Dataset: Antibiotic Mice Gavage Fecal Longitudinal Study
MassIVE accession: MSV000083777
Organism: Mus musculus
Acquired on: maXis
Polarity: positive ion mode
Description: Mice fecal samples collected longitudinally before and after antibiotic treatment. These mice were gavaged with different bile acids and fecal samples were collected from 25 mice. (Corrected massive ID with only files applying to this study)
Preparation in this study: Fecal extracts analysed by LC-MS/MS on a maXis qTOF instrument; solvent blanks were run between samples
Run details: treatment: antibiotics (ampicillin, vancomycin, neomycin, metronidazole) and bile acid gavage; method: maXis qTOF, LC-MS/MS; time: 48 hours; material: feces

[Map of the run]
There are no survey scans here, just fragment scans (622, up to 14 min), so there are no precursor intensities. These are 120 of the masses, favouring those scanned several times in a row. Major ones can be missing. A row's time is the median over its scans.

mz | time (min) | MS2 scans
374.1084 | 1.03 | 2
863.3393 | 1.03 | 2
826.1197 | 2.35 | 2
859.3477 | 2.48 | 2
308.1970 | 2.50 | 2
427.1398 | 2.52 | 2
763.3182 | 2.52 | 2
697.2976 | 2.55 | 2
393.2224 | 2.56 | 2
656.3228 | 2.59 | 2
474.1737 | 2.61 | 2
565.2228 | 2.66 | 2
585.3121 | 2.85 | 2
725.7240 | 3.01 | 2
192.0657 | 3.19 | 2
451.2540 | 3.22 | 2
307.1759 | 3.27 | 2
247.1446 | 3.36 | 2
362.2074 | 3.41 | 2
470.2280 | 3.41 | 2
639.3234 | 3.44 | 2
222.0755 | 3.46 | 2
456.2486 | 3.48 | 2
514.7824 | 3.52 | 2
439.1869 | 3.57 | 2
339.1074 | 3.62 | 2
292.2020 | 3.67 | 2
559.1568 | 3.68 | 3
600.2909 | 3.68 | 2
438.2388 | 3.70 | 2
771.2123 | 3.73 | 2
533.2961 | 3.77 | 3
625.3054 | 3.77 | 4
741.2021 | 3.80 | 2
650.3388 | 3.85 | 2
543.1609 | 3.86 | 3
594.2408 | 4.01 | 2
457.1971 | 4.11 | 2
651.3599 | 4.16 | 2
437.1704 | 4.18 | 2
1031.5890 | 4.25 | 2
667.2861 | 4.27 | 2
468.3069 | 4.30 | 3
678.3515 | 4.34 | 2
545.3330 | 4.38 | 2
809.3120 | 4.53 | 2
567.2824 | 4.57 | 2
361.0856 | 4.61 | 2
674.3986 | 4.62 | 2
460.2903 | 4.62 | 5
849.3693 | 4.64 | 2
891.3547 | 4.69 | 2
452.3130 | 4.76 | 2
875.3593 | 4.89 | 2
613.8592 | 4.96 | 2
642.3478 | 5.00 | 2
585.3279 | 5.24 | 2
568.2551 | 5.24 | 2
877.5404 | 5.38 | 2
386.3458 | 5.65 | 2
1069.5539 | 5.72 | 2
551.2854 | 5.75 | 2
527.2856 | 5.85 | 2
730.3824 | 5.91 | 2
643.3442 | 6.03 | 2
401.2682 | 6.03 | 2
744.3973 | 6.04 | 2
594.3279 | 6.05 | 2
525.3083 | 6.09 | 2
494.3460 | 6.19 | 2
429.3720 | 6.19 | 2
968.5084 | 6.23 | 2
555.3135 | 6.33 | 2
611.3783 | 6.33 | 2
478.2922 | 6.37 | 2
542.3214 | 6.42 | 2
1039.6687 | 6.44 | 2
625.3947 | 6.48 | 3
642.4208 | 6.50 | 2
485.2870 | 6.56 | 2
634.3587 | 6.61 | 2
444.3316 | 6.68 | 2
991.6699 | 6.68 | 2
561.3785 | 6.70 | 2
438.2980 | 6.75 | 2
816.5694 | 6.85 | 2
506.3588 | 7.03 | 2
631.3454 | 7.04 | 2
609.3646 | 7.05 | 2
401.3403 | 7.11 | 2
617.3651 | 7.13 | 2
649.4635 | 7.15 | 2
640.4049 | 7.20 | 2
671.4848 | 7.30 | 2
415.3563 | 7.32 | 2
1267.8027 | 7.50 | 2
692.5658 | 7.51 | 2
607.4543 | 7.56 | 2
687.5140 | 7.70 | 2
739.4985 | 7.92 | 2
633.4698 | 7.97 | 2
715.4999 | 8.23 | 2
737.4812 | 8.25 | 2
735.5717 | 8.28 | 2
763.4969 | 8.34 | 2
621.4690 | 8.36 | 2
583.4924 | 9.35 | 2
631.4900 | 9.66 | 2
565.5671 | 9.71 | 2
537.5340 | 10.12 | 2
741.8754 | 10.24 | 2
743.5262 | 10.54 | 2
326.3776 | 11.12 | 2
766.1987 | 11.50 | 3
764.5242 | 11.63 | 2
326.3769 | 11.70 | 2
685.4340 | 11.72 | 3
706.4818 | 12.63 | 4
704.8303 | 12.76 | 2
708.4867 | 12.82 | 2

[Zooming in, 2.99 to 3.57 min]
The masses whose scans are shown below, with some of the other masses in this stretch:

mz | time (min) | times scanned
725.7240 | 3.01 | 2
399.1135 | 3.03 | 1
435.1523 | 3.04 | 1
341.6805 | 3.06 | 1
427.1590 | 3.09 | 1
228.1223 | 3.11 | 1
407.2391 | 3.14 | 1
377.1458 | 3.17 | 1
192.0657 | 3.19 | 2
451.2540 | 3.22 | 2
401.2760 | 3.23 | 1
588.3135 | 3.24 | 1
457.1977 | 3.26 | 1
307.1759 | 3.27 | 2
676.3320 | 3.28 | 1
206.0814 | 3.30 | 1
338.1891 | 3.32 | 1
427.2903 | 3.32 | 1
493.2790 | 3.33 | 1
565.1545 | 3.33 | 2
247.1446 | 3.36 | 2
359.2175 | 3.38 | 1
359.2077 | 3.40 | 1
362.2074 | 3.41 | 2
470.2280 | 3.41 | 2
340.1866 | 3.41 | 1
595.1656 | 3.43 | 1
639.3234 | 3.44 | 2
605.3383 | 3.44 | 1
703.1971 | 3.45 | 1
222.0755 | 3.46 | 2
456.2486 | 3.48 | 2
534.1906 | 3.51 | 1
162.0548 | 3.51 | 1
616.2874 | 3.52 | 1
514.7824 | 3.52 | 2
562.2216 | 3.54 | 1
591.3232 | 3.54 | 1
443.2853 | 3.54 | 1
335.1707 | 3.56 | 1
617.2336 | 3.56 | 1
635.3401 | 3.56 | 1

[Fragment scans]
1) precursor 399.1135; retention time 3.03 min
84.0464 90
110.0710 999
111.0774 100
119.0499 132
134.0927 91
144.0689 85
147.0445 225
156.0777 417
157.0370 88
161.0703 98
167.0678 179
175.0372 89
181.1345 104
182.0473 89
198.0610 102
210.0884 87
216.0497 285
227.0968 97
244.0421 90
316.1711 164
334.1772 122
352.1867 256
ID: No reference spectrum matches. No formula scored well. Small ions: 110.0710 C5H8N3+.

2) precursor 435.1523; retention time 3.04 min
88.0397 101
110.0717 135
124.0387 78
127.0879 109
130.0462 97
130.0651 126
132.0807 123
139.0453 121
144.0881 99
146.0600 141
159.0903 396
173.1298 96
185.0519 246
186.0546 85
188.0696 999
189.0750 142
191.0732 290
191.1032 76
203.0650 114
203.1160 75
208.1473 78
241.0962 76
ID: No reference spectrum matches. No formula scored well. Small ions: 132.0807 C9H10N+, 130.0651 C9H8N+, 88.0397 C3H6NO2+.

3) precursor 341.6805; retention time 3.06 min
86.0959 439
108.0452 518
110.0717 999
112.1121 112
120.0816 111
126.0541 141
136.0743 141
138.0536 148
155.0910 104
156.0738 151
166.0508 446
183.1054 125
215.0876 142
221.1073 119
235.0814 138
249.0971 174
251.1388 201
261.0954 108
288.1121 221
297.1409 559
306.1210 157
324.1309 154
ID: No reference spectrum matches. No formula scored well. Small ions: 112.1121 C7H14N+, 86.0959 C5H12N+.

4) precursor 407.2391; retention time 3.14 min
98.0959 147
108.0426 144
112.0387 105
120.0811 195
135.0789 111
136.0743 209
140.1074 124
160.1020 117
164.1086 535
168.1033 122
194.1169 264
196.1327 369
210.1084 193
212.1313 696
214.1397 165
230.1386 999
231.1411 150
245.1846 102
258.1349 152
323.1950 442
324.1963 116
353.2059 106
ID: Ion formula probably C18H35N2O8+.
Assigned peaks: 98.0959 C6H12N+; 112.0387 C5H6NO2+; 120.0811 C8H10N+; 140.1074 C8H14NO+; 194.1169 C11H16NO2+; 196.1327 C11H18NO2+; 212.1313 C14H16N2+•; 230.1386 C11H20NO4+; 245.1846 C12H25N2O3+; 258.1349 C15H18N2O2+•; 323.1950 C17H27N2O4+; 353.2059 C18H29N2O5+ (3 H2O lost)

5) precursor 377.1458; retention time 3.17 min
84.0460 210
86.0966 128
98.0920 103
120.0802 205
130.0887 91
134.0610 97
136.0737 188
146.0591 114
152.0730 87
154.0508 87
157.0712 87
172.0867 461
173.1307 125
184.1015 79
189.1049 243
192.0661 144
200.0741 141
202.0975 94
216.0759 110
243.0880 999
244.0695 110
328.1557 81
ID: Tentatively Riboflavin, Cc1cc2nc3c(=O)[nH]c(=O)nc-3n(CC(O)C(O)C(O)CO)c2cc1C (C17H20N4O6, [M+H]+). Class: Pteridines and derivatives.
Structure candidates for C17H20N4O6 [M+H]+, most likely first: 0.56 Riboflavin, Cc1cc2nc3c(=O)[nH]c(=O)nc-3n(CC(O)C(O)C(O)CO)c2cc1C; 0.09 Cc1ccc2c(nc3c(=O)[nH]c(=O)nc-3n2CC(O)C(O)C(O)CO)c1C; 0.35 other
Assigned peaks: 86.0966 C5H12N+; 120.0802 C8H10N+; 146.0591 C9H8NO+; 157.0712 C5H9N4O2+; 172.0867 C10H10N3+; 192.0661 C10H10NO3+; 202.0975 C11H12N3O+; 216.0759 C11H10N3O2+; 243.0880 C12H11N4O2+; 244.0695 C9H12N2O6+•

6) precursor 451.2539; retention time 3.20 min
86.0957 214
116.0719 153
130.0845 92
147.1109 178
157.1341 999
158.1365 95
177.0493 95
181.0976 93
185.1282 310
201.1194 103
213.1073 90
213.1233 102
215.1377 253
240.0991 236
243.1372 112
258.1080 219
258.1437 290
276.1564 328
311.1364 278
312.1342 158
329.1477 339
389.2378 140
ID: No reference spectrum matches. No formula scored well. Small ions: 86.0957 C5H12N+.

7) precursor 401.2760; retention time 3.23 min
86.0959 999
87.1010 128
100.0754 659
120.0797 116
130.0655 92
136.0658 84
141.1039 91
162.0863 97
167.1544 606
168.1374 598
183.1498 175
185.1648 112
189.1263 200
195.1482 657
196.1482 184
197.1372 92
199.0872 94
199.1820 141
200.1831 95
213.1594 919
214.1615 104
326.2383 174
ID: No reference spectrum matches. Tentative formulas, best first: C19H37N4O5+, score 0.18. Small ions: 167.1544 C10H19N2+, 130.0655 C9H8N+, 100.0754 C5H10NO+, 86.0959 C5H12N+.

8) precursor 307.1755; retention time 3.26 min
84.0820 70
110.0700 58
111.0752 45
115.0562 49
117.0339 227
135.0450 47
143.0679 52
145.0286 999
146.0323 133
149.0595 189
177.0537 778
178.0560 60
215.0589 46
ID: [M+H]+ of C15H22N4O3, probably Feruloyl agmatine, COc1cc(C=CC(=O)NCCCCNC(=N)N)ccc1O.
Structure candidates for C15H22N4O3 [M+H]+, most likely first: 0.81 Feruloyl agmatine, COc1cc(C=CC(=O)NCCCCNC(=N)N)ccc1O; 0.19 other
Assigned peaks: 117.0339 C8H5O+; 145.0286 C9H5O2+; 149.0595 C9H9O2+ (piece *C=Cc1ccc(O)c(OC)c1); 177.0537 C10H9O3+ feruloyl acylium

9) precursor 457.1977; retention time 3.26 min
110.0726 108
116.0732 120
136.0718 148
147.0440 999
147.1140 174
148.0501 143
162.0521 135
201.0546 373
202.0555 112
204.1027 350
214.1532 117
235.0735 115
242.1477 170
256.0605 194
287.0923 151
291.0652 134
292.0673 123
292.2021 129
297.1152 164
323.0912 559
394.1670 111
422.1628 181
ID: Ion formula probably C24H29N2O7+.
Assigned peaks: 147.0440 C9H7O2+; 201.0546 C12H9O3+; 256.0605 C14H10NO4+; 292.0673 C13H12N2O6+•; 297.1152 C21H15NO+•; 323.0912 C19H15O5+

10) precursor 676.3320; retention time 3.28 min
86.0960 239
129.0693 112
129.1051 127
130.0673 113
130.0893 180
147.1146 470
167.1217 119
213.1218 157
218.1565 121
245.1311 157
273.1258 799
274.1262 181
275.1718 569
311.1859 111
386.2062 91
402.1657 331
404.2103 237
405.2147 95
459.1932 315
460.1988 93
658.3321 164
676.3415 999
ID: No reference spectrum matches. No formula scored well. Small ions: 129.0693 C10H9+, 86.0960 C5H12N+.

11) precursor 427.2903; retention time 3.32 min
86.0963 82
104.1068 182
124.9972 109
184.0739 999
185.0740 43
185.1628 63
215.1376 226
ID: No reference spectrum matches. No formula scored well. Small ions: 104.1068 C5H14NO+, 86.0963 C5H12N+.

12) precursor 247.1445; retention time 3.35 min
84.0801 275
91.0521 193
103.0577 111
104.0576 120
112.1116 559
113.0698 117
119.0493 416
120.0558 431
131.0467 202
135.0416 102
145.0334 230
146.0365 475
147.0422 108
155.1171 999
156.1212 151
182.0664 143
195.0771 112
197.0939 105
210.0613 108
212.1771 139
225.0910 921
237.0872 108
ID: Ion formula probably C14H19N2O2+.
Assigned peaks: 84.0801 C5H10N+; 112.1116 C7H14N+; 113.0698 C5H9N2O+; 119.0493 C8H7O+; 120.0558 C8H8O+•; 146.0365 C9H6O2+•; 155.1171 C8H15N2O+ (C6H4O lost)

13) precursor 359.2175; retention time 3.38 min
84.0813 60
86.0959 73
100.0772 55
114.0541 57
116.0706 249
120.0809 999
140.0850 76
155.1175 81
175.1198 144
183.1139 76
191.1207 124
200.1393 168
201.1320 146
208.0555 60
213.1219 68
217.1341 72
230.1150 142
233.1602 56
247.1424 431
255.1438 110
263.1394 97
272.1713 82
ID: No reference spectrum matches. No formula scored well. Small ions: 155.1175 C8H15N2O+, 120.0809 C8H10N+, 116.0706 C5H10NO2+, 114.0541 C5H8NO2+, 86.0959 C5H12N+, 84.0813 C5H10N+.

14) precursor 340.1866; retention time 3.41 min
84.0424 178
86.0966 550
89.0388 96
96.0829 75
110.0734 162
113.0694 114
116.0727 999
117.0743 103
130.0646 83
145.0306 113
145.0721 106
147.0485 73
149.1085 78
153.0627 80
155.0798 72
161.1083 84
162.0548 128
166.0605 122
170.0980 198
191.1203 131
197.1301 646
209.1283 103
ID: Ion C16H26N3O5+, likely [M+H]+ of C16H25N3O5; structure open.

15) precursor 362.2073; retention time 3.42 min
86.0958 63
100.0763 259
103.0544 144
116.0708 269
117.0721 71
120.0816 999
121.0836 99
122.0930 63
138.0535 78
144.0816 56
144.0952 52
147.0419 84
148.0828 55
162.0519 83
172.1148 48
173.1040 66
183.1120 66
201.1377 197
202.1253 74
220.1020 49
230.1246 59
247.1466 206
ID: Ion C19H28N3O4+, likely [M+H]+ of C19H27N3O4; structure open.

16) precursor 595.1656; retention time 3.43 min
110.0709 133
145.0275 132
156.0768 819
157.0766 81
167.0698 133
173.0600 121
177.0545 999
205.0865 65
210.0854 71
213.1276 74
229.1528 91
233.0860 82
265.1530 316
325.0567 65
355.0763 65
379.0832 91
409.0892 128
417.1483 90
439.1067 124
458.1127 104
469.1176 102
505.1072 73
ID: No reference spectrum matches. No formula scored well. Small ions: 110.0709 C5H8N3+.

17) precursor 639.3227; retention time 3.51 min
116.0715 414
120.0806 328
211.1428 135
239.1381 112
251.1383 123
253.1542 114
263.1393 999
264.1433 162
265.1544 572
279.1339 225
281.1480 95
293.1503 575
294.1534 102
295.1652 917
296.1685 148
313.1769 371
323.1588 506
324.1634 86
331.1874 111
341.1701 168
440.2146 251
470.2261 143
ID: Ion formula probably C30H47N4O11+.
Structure candidates for C30H46N4O11 [M+H]+, most likely first: 0.14 CC(C)CC(NC(=O)C(NCC(=O)C(O)C(O)C(O)CO)C(C)O)C(=O)NC(Cc1ccccc1)C(=O)N1CCCC1C(=O)O (in silico); 0.86 other
Assigned peaks: 120.0806 C8H10N+; 211.1428 C11H19N2O2+; 239.1381 C12H19N2O3+; 251.1383 C13H19N2O3+; 253.1542 C13H21N2O3+; 263.1393 C14H19N2O3+; 265.1544 C14H21N2O3+; 279.1339 C14H19N2O4+; 281.1480 C14H21N2O4+; 295.1652 C15H23N2O4+; 313.1769 C18H23N3O2+•; 323.1588 C16H23N2O5+; 331.1874 C18H25N3O3+•; 341.1701 C16H25N2O6+; 440.2146 C21H32N2O8+•; 470.2261 C22H34N2O9+•

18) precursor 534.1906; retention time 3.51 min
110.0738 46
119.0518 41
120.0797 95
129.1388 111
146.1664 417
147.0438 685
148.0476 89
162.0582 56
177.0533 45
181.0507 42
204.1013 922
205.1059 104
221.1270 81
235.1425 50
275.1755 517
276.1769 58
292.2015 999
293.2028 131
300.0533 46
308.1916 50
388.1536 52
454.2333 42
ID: Ion C25H32N3O8S+, likely [M+H]+ of C25H31N3O8S; structure open. Class: Organic sulfuric acids and derivatives.
Structure candidates for C25H31N3O8S [M+H]+, most likely first: 0.12 O=C(C=Cc1ccc(O)cc1)NCCCCNCCCNC(=O)C=Cc1ccc(O)c(OS(=O)(=O)O)c1 (in silico); 0.05 O=C(C=Cc1ccc(O)cc1)NCCCCNCCCNC(=O)C=Cc1ccc(OS(=O)(=O)O)c(O)c1 (in silico); 0.83 other
Assigned peaks: 119.0518 C5H11OS+; 120.0797 C8H10N+; 129.1388 C7H17N2+; 147.0438 C9H7O2+; 162.0582 C6H12NO2S+; 204.1013 C12H14NO2+; 275.1755 C16H23N2O2+; 292.2015 C16H26N3O2+; 300.0533 C12H14NO6S+; 454.2333 C25H32N3O5+ (SO3 lost)

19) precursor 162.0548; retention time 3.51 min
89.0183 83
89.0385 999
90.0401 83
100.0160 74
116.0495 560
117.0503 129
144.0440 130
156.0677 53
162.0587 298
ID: Tentatively 2,4-Quinolinediol, Oc1cc(O)c2ccccc2n1 or a related isomer (C9H7NO2, [M+H]+). Class: Quinolines and derivatives.
Structure candidates for C9H7NO2 [M+H]+, most likely first: 0.30 2,4-Quinolinediol, Oc1cc(O)c2ccccc2n1; 0.04 2,8-Quinolinediol, O=c1ccc2cccc(O)c2[nH]1; 0.66 other
Assigned peaks: 89.0385 C7H5+ (C2H3NO2 lost); 116.0495 C8H6N+ (CH2O2 lost); 144.0440 C9H6NO+ (H2O lost)

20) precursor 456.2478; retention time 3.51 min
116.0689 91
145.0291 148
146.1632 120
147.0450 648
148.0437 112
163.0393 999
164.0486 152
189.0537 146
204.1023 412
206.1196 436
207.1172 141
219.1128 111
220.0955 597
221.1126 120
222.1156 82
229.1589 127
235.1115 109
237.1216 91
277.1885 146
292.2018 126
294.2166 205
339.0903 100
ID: Ion formula probably C25H34N3O5+.
Assigned peaks: 145.0291 C9H5O2+; 163.0393 C9H7O3+; 189.0537 C11H9O3+; 204.1023 C12H14NO2+; 207.1172 C16H15+; 219.1128 C12H15N2O2+; 220.0955 C12H14NO3+; 221.1126 C8H17N2O5+; 229.1589 C16H21O+; 235.1115 C17H15O+; 292.2018 C16H26N3O2+; 294.2166 C16H28N3O2+

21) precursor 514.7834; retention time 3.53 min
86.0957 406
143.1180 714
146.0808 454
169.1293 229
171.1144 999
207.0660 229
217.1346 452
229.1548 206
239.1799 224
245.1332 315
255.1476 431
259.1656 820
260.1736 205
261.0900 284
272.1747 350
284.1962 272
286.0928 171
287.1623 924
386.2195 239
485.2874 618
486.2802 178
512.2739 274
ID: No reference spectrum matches. No formula scored well. Small ions: 146.0808 C6H12NO3+, 143.1180 C7H15N2O+, 86.0957 C5H12N+.

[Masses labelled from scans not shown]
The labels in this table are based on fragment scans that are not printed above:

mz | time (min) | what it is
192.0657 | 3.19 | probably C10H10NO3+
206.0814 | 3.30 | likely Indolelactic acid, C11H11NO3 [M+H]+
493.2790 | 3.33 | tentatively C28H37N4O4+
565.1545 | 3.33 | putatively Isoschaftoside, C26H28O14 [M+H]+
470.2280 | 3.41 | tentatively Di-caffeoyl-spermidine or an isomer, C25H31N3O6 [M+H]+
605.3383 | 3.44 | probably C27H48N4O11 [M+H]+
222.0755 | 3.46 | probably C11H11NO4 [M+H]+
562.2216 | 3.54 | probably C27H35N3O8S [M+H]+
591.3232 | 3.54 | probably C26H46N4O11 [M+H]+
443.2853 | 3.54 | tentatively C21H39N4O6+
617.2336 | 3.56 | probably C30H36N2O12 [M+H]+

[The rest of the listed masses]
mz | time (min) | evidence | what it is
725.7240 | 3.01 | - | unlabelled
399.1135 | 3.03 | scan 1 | unlabelled
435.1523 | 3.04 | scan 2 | unlabelled
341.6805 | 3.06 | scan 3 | unlabelled
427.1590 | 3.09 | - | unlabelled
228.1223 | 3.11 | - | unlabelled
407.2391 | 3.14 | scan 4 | tentatively C18H35N2O8+
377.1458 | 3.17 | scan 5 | tentatively Riboflavin, C17H20N4O6 [M+H]+
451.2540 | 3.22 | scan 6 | unlabelled
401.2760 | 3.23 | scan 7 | unlabelled
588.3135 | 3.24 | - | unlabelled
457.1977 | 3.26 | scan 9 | tentatively C24H29N2O7+
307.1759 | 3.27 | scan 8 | likely Feruloyl agmatine, C15H22N4O3 [M+H]+
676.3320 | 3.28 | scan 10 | unlabelled
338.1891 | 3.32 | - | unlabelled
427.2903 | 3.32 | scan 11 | unlabelled
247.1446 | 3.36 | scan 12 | tentatively C14H19N2O2+
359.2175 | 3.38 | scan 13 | unlabelled
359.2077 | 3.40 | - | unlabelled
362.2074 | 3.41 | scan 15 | probably C19H27N3O4 [M+H]+
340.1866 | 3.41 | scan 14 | probably C16H25N3O5 [M+H]+
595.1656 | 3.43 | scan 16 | unlabelled
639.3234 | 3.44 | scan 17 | tentatively C30H47N4O11+
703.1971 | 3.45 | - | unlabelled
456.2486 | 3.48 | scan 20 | tentatively C25H34N3O5+
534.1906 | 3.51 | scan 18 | probably C25H31N3O8S [M+H]+
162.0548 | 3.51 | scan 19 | tentatively 2,4-Quinolinediol or an isomer, C9H7NO2 [M+H]+
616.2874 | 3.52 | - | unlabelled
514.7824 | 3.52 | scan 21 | unlabelled
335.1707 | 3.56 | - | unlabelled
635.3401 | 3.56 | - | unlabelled